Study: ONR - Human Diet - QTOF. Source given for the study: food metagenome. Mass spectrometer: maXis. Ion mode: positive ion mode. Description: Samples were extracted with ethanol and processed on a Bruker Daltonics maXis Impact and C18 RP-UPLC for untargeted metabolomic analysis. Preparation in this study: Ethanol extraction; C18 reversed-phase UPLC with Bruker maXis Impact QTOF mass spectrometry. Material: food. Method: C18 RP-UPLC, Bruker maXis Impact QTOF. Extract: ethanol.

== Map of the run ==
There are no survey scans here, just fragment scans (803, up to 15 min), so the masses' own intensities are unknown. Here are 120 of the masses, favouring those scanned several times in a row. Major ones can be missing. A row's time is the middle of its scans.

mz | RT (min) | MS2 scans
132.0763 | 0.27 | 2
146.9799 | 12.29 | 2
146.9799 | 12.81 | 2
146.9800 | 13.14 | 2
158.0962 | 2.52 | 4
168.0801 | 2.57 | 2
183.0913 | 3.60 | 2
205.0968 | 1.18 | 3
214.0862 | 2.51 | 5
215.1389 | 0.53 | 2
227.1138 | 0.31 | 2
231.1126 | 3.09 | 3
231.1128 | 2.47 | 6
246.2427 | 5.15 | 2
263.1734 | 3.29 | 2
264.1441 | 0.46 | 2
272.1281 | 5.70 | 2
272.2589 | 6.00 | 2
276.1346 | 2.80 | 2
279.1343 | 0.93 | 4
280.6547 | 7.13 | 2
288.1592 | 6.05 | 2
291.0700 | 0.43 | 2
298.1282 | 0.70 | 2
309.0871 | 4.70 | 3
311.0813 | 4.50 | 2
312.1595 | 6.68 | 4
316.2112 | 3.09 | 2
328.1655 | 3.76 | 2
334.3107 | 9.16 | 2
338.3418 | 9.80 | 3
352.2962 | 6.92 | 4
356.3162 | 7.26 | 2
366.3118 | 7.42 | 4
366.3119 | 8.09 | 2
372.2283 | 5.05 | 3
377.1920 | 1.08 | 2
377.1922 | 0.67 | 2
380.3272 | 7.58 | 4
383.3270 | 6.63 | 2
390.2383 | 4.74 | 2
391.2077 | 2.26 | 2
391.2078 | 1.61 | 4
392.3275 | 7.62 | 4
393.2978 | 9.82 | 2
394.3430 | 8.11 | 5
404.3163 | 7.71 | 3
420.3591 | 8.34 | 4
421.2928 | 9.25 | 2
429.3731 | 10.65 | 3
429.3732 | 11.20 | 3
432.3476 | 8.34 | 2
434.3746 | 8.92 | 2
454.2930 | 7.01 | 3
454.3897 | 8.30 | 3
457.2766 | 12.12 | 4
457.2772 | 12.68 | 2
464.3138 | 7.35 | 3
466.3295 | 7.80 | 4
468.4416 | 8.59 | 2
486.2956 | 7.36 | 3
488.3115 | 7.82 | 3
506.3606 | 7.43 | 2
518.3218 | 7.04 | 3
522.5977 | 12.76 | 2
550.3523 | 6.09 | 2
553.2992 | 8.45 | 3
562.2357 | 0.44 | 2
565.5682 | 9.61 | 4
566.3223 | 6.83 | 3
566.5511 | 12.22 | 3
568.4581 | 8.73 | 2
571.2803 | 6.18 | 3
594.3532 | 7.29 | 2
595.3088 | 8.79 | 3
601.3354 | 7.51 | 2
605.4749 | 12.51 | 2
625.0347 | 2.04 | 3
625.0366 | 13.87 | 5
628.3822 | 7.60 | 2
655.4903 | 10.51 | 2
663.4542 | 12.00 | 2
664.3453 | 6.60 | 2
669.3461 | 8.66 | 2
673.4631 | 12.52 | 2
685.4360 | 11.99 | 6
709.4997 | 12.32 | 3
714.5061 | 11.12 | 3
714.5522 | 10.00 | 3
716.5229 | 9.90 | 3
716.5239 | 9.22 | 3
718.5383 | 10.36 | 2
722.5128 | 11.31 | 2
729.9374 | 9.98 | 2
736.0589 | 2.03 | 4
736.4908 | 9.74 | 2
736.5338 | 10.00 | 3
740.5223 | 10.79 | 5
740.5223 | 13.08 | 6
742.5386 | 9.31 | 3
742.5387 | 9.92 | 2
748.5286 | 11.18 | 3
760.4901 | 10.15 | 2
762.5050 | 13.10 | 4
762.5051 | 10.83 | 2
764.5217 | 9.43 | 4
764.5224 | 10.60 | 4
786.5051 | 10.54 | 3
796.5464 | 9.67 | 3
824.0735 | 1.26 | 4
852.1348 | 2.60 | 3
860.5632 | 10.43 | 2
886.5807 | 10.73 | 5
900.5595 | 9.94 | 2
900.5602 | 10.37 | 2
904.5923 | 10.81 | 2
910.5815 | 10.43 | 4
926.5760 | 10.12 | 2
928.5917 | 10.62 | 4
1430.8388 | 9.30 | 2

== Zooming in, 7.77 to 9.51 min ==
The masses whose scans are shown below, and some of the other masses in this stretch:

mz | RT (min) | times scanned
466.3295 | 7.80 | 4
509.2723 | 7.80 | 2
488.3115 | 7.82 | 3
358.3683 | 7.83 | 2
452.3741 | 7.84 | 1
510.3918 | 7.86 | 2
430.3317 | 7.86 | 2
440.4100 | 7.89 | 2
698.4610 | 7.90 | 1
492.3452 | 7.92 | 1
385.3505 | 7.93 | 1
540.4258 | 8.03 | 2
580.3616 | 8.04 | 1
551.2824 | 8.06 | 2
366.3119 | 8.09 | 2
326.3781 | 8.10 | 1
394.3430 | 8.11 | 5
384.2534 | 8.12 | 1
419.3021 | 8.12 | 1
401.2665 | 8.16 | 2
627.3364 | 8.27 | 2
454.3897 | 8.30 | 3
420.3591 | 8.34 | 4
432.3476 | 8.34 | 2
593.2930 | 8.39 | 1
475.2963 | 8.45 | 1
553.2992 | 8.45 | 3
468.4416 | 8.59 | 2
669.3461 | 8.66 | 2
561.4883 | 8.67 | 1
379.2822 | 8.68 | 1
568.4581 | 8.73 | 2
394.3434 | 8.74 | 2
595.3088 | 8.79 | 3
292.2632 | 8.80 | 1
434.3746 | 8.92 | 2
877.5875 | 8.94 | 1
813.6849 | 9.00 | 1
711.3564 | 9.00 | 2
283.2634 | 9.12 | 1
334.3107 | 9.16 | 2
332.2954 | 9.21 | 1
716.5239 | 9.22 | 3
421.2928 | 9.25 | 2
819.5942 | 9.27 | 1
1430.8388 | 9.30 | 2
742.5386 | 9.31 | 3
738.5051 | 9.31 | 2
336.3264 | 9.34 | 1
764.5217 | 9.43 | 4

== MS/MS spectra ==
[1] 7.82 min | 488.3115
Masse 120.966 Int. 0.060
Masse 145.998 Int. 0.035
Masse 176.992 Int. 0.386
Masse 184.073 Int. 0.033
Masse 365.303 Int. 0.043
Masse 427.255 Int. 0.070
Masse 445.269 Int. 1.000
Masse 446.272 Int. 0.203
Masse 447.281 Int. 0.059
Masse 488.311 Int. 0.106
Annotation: Likely the lipid LPE O-18:1 (C23H48NO6P, [M+Na]+). (p = 0.72).
Peaks:
- 488.311: C23H48NNaO6P+ (precursor)
- 445.269: C21H43NaO6P+
- 365.303: C21H42NaO3+
- 176.992: C3H7NaO5P+

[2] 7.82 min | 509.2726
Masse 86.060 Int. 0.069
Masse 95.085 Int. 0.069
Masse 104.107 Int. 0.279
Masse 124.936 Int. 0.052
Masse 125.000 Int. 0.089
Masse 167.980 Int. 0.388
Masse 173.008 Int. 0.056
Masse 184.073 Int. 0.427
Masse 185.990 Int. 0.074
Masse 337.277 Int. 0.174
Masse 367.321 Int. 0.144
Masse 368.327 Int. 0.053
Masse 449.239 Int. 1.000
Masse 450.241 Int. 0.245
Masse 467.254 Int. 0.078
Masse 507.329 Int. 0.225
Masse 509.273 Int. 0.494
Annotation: By mass alone: 173.008 C6H5O6+, 104.107 C5H14NO+, 95.085 C7H11+, 86.060 C4H8NO+. No formula scored well. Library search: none.

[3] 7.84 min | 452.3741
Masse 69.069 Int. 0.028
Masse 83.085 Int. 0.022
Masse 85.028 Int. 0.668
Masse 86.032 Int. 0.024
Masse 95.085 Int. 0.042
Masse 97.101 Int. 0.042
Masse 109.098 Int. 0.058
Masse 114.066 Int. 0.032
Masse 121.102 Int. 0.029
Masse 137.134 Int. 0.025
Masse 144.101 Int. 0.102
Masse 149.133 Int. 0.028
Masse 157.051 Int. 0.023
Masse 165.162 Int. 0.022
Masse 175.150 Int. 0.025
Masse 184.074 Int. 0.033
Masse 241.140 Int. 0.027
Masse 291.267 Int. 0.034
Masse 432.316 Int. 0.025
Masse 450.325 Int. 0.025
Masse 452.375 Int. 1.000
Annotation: Ion formula C27H50NO4+; adduct and structure open. (p = 1.00). Class: Fatty Acyls.
Peaks:
- 452.375: C27H50NO4+ (precursor)
- 291.267: C20H35O+
- 149.133: C11H17+
- 144.101: C7H14NO2+
- 97.101: C7H13+
- 95.085: C7H11+
- 85.028: C4H5O2+
- 69.069: C5H9+

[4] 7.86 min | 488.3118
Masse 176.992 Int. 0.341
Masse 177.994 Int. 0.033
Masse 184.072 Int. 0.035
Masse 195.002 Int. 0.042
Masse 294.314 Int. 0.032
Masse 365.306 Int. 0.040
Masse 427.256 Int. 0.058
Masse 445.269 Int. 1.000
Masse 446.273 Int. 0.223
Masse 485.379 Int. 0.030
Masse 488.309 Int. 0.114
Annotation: Likely the lipid LPE O-18:1 (C23H48NO6P, [M+Na]+). (p = 0.71).
Peaks:
- 488.309: C23H48NNaO6P+ (precursor)
- 445.269: C21H43NaO6P+
- 195.002: C3H9NaO6P+
- 176.992: C3H7NaO5P+

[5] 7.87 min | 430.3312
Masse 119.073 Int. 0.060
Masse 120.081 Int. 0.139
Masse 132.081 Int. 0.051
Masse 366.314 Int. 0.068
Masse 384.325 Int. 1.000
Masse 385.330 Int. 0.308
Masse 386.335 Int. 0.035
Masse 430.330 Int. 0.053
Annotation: Likely formula C27H43NO3 ([M+H]+, ion C27H44NO3+). (p = 0.94).
Peaks:
- 430.330: C27H44NO3+ (precursor)
- 384.325: C26H42NO+
- 366.314: C26H40N+
- 132.081: C9H10N+
- 120.081: C8H10N+

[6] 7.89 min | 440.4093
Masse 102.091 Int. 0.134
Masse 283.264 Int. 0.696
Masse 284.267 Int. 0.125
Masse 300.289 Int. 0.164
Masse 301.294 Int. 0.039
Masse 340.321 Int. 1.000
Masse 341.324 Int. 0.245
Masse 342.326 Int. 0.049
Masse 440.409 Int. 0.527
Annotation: Likely formula C27H53NO3 ([M+H]+, ion C27H54NO3+). (p = 0.94).
Peaks:
- 440.409: C27H54NO3+ (precursor)
- 340.321: C21H42NO2+
- 300.289: C18H38NO2+
- 102.091: C5H12NO+
Ranked candidates for C27H53NO3 [M+H]+:
- CCCCCCCCCCCCCCCC(=O)OCCN1C(C)(C)CC(O)CC1(C)C (in silico) (20%)
- other (80%)

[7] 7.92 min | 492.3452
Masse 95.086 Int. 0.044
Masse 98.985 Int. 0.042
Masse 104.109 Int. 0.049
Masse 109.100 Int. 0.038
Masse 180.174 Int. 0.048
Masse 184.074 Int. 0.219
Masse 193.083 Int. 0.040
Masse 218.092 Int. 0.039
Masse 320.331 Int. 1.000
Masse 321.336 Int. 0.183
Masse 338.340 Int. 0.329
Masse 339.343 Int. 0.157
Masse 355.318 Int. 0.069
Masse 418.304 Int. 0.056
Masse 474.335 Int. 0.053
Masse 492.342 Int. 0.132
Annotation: Likely the lipid LPE O-20:2 (C25H50NO6P, [M+H]+). (p = 0.86).
Peaks:
- 492.342: C25H51NO6P+ (precursor)
- 474.335: C25H49NO5P+
- 338.340: C22H44NO+
- 320.331: C22H42N+
- 184.074: C5H15NO4P+
- 180.174: C12H22N+
- 98.985: H4O4P+

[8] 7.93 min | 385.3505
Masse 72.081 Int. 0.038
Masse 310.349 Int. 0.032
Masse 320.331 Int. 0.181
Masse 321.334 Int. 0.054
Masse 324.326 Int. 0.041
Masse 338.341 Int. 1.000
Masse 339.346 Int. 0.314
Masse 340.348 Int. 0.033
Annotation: Likely formula C23H45NO3 ([M+H]+, ion C23H46NO3+). The selected precursor is its M+1 isotope peak. (p = 0.89)

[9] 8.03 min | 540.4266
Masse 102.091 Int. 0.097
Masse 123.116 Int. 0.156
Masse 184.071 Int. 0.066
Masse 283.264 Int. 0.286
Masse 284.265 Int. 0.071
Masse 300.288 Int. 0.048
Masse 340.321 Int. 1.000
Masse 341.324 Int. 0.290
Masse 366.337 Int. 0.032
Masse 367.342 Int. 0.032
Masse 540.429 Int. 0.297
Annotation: Likely formula C31H57NO6 ([M+H]+, ion C31H58NO6+). (p = 0.81). Class: Fatty Acyls.
Peaks:
- 540.429: C31H58NO6+ (precursor)
- 340.321: C21H42NO2+
- 300.288: C18H38NO2+
- 283.264: C18H35O2+
- 123.116: C9H15+
- 102.091: C5H12NO+
Ranked candidates for C31H57NO6 [M+H]+:
- CCCCCCCCCCCCCCCC(=O)OCCN1C(C)(C)CC(OC(=O)CCC(=O)O)CC1(C)C (in silico) (23%)
- other (77%)

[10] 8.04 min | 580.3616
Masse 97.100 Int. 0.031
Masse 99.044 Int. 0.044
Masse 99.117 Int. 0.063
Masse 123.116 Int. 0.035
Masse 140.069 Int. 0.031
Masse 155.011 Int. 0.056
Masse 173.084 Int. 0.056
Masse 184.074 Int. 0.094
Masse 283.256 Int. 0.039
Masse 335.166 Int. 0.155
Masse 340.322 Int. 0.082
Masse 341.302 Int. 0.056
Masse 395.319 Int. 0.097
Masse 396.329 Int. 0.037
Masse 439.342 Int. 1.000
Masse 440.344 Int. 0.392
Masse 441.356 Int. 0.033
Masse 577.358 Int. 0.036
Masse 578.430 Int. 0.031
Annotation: Ion formula C28H55NO9P+; adduct and structure open. (p = 0.98). Class: Glycerophospholipids.
Peaks:
- 439.342: C26H47O5+
- 184.074: C5H15NO4P+
- 155.011: C3H8O5P+
- 99.117: C7H15+
- 99.044: C5H7O2+

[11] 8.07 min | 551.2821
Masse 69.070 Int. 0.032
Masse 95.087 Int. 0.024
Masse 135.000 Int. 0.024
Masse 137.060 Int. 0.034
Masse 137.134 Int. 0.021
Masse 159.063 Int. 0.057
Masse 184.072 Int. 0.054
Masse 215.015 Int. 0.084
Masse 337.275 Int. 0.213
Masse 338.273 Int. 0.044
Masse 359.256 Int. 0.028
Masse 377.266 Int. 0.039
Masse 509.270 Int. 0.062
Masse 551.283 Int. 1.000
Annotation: Losses from the precursor: C2H2O to 509.270. By mass alone: 137.060 C8H9O2+, 69.070 C5H9+. No formula scored well. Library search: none.

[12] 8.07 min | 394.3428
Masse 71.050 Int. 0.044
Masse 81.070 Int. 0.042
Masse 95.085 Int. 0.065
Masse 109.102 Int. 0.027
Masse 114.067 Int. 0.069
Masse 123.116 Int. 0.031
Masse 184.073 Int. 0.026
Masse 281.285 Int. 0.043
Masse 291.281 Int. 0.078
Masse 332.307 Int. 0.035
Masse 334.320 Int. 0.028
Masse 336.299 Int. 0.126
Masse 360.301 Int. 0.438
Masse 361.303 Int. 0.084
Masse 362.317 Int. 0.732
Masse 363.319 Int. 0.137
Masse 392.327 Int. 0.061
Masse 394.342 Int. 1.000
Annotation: Ion formula probably C23H44N3O2+. (p = 0.56).
Peaks:
- 394.342: C23H44N3O2+ (precursor)
- 362.317: C22H40N3O+
- 360.301: C22H38N3O+
- 336.299: C20H38N3O+
- 123.116: C9H15+
- 114.067: C4H8N3O+
- 95.085: C7H11+
- 81.070: C6H9+
- 71.050: C4H7O+

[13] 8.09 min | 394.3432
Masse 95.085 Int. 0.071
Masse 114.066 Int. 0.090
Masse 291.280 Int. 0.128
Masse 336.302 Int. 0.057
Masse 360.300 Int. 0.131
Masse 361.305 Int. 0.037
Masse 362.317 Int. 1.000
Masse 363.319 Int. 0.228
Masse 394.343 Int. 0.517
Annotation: Losses from the precursor: CH4O to 362.317. Candidate ion formulas, none certain: C23H44N3O2+, score 0.51. The first would be C23H43N3O2 as [M+H]+. Under C23H44N3O2+: fragment formulas: 362.317 C22H40N3O+, 360.300 C22H38N3O+, 291.280 C19H35N2+, 114.066 C4H8N3O+, 95.085 C7H11+. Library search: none.

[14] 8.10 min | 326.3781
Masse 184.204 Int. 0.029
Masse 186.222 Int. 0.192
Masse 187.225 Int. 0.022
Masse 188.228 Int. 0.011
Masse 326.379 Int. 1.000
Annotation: [M]+ of C22H48N: Didecyl-dimethylammonium, CCCCCCCCCC[N+](C)(C)CCCCCCCCCC, or an isomer much like it. (p = 0.96). Class: Organonitrogen compounds.
Peaks:
- 326.379: C22H48N+ (precursor)
- 186.222: C12H28N+

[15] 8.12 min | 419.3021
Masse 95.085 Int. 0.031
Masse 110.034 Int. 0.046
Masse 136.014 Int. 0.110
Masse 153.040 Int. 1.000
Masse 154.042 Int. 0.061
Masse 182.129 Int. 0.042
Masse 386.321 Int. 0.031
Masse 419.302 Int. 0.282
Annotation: Candidate ion formulas, none certain: C23H39N4O3+, score 0.39. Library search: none.

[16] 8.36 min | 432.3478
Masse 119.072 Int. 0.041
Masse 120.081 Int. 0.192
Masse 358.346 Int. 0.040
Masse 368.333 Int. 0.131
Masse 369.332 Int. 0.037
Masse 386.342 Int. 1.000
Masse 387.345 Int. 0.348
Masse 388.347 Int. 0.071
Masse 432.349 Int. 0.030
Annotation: Likely formula C27H45NO3 ([M+H]+, ion C27H46NO3+). (p = 0.97).
Peaks:
- 432.349: C27H46NO3+ (precursor)
- 386.342: C26H44NO+
- 358.346: C25H44N+
- 120.081: C8H10N+

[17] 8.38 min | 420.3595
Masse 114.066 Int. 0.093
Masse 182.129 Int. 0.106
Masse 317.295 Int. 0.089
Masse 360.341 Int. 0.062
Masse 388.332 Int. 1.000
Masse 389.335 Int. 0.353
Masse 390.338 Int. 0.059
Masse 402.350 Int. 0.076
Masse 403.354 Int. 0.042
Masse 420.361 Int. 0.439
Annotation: Ion formula probably C25H46N3O2+. (p = 0.67).
Peaks:
- 420.361: C25H46N3O2+ (precursor)
- 388.332: C24H42N3O+
- 317.295: C21H37N2+
- 182.129: C9H16N3O+
- 114.066: C4H8N3O+

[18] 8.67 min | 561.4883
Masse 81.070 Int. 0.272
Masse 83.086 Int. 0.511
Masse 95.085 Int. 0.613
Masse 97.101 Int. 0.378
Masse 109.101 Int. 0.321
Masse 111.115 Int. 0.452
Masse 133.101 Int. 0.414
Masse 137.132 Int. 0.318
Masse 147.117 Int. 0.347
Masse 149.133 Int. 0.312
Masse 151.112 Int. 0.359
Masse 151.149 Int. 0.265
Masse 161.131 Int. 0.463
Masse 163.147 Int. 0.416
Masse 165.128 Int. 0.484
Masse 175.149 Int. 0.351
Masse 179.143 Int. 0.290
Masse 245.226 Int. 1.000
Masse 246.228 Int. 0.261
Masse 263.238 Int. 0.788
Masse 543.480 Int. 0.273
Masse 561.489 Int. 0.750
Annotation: Ion formula C36H65O4+; adduct and structure open. (p = 1.00). Class: Fatty Acyls.
Peaks:
- 561.489: C36H65O4+ (precursor)
- 245.226: C18H29+
- 179.143: C12H19O+
- 175.149: C13H19+
- 165.128: C11H17O+
- 163.147: C12H19+
- 161.131: C12H17+
- 151.112: C10H15O+
- 149.133: C11H17+
- 147.117: C11H15+
- 137.132: C10H17+
- 133.101: C10H13+
- 109.101: C8H13+
- 97.101: C7H13+
- 95.085: C7H11+
- 83.086: C6H11+
- 81.070: C6H9+

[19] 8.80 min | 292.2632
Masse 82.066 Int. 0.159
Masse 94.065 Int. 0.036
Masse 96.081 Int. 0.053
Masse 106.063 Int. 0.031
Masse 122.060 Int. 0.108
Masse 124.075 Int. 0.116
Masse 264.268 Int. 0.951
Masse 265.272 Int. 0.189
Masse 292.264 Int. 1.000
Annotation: Likely formula C19H33NO ([M+H]+, ion C19H34NO+). (p = 0.98).
Peaks:
- 292.264: C19H34NO+ (precursor)
- 264.268: C18H34N+
- 124.075: C7H10NO+
- 122.060: C7H8NO+
- 96.081: C6H10N+
- 82.066: C5H8N+
Ranked candidates for C19H33NO [M+H]+:
- Mycalazal 14, CCCCCCCCCCCCCCc1ccc(C=O)[nH]1 (16%)
- 4-tetradecyl-1H-pyrrole-2-carbaldehyde, CCCCCCCCCCCCCCc1c[nH]c(C=O)c1 (4%)
- CC(C)CCCCCCCCCCCc1ccc(C=O)[nH]1 (in silico) (3%)
- other (77%)

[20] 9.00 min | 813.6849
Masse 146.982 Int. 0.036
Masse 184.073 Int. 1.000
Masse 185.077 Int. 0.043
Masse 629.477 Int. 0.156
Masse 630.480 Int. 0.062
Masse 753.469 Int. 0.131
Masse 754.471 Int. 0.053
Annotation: [M+H]+ of SM 42:2;O2, C47H93N2O6P. (p = 0.92).
Peaks:
- 184.073: C5H15NO4P+

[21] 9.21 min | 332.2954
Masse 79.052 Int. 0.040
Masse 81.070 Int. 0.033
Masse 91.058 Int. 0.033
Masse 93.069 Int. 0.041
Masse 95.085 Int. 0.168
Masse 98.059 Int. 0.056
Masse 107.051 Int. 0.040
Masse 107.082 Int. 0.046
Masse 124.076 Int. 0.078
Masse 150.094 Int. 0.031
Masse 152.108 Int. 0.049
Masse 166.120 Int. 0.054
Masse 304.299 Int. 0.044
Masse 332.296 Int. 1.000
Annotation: Ion formula C22H38NO+; adduct and structure open. (p = 0.93).
Peaks:
- 332.296: C22H38NO+ (precursor)
- 304.299: C21H38N+
- 152.108: C9H14NO+
- 124.076: C7H10NO+
- 95.085: C7H11+
- 93.069: C7H9+
- 81.070: C6H9+

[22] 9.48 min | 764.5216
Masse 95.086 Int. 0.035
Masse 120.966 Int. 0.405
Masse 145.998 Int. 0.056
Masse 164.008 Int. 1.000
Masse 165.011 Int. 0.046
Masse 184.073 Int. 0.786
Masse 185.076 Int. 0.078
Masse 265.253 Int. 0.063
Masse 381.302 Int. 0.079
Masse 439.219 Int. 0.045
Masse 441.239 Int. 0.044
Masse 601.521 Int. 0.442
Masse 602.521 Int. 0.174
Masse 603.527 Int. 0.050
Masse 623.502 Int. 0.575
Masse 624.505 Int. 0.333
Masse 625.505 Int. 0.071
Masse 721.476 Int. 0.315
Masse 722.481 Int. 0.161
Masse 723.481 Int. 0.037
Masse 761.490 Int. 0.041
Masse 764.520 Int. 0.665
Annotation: Ion formula C41H76NNaO8P+; adduct and structure open. (p = 0.98). Class: Glycerophospholipids.
Peaks:
- 764.520: C41H76NNaO8P+ (precursor)
- 721.476: C39H71NaO8P+
- 441.239: C23H38O6P+
- 164.008: C2H8NNaO4P+
- 145.998: C2H6NNaO3P+

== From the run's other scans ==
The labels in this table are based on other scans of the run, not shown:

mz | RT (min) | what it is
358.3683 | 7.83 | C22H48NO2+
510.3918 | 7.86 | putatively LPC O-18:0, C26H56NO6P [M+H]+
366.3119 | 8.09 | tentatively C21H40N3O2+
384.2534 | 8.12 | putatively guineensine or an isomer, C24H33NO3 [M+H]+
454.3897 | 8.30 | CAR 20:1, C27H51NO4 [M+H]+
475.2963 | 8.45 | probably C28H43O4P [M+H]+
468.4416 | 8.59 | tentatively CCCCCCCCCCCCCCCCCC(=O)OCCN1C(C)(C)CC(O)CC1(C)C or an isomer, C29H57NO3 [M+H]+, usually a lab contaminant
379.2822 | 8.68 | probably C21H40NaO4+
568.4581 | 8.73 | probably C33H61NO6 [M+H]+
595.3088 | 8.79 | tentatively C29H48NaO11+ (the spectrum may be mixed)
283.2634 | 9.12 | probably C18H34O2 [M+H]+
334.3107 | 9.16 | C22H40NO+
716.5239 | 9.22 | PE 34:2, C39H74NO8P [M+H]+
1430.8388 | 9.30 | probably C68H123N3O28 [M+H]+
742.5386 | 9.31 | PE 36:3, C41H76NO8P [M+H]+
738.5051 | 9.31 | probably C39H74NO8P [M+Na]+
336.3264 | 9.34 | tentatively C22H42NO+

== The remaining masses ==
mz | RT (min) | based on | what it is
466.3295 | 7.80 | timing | probably [M+H]+ of the molecule that gives 488.3115 (likely LPE O-18:1)
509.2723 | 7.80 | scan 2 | no label
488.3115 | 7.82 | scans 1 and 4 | likely LPE O-18:1, C23H48NO6P [M+Na]+
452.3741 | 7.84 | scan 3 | C27H50NO4+
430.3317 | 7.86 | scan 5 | probably C27H43NO3 [M+H]+
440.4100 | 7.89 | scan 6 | probably C27H53NO3 [M+H]+
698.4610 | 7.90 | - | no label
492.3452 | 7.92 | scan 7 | likely LPE O-20:2, C25H50NO6P [M+H]+
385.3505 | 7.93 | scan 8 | perhaps an isotope peak of C23H46NO3+
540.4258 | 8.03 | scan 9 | probably C31H57NO6 [M+H]+
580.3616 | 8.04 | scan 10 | C28H55NO9P+
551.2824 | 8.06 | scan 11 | no label
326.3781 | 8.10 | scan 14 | Didecyl-dimethylammonium or an isomer, C22H48N [M]+, usually a lab contaminant
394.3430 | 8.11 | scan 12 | tentatively C23H44N3O2+
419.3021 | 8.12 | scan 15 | no label
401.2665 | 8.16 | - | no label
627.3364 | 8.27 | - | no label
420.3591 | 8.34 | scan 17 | tentatively C25H46N3O2+
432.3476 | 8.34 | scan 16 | probably C27H45NO3 [M+H]+
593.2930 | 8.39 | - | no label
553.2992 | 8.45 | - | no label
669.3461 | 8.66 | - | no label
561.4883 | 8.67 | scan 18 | C36H65O4+
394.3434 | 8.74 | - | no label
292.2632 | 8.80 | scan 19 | probably C19H33NO [M+H]+
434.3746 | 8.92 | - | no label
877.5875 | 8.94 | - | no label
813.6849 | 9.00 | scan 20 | SM 42:2;O2, C47H93N2O6P [M+H]+
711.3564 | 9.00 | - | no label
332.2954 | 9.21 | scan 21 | C22H38NO+
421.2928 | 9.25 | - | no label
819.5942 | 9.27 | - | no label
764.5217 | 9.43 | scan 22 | C41H76NNaO8P+

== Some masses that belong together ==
- At 7.82 min, 2 masses probably come from one molecule, likely LPE O-18:1 (C23H48NO6P): 488.3115 [M+Na]+ and 466.3295 [M+H]+.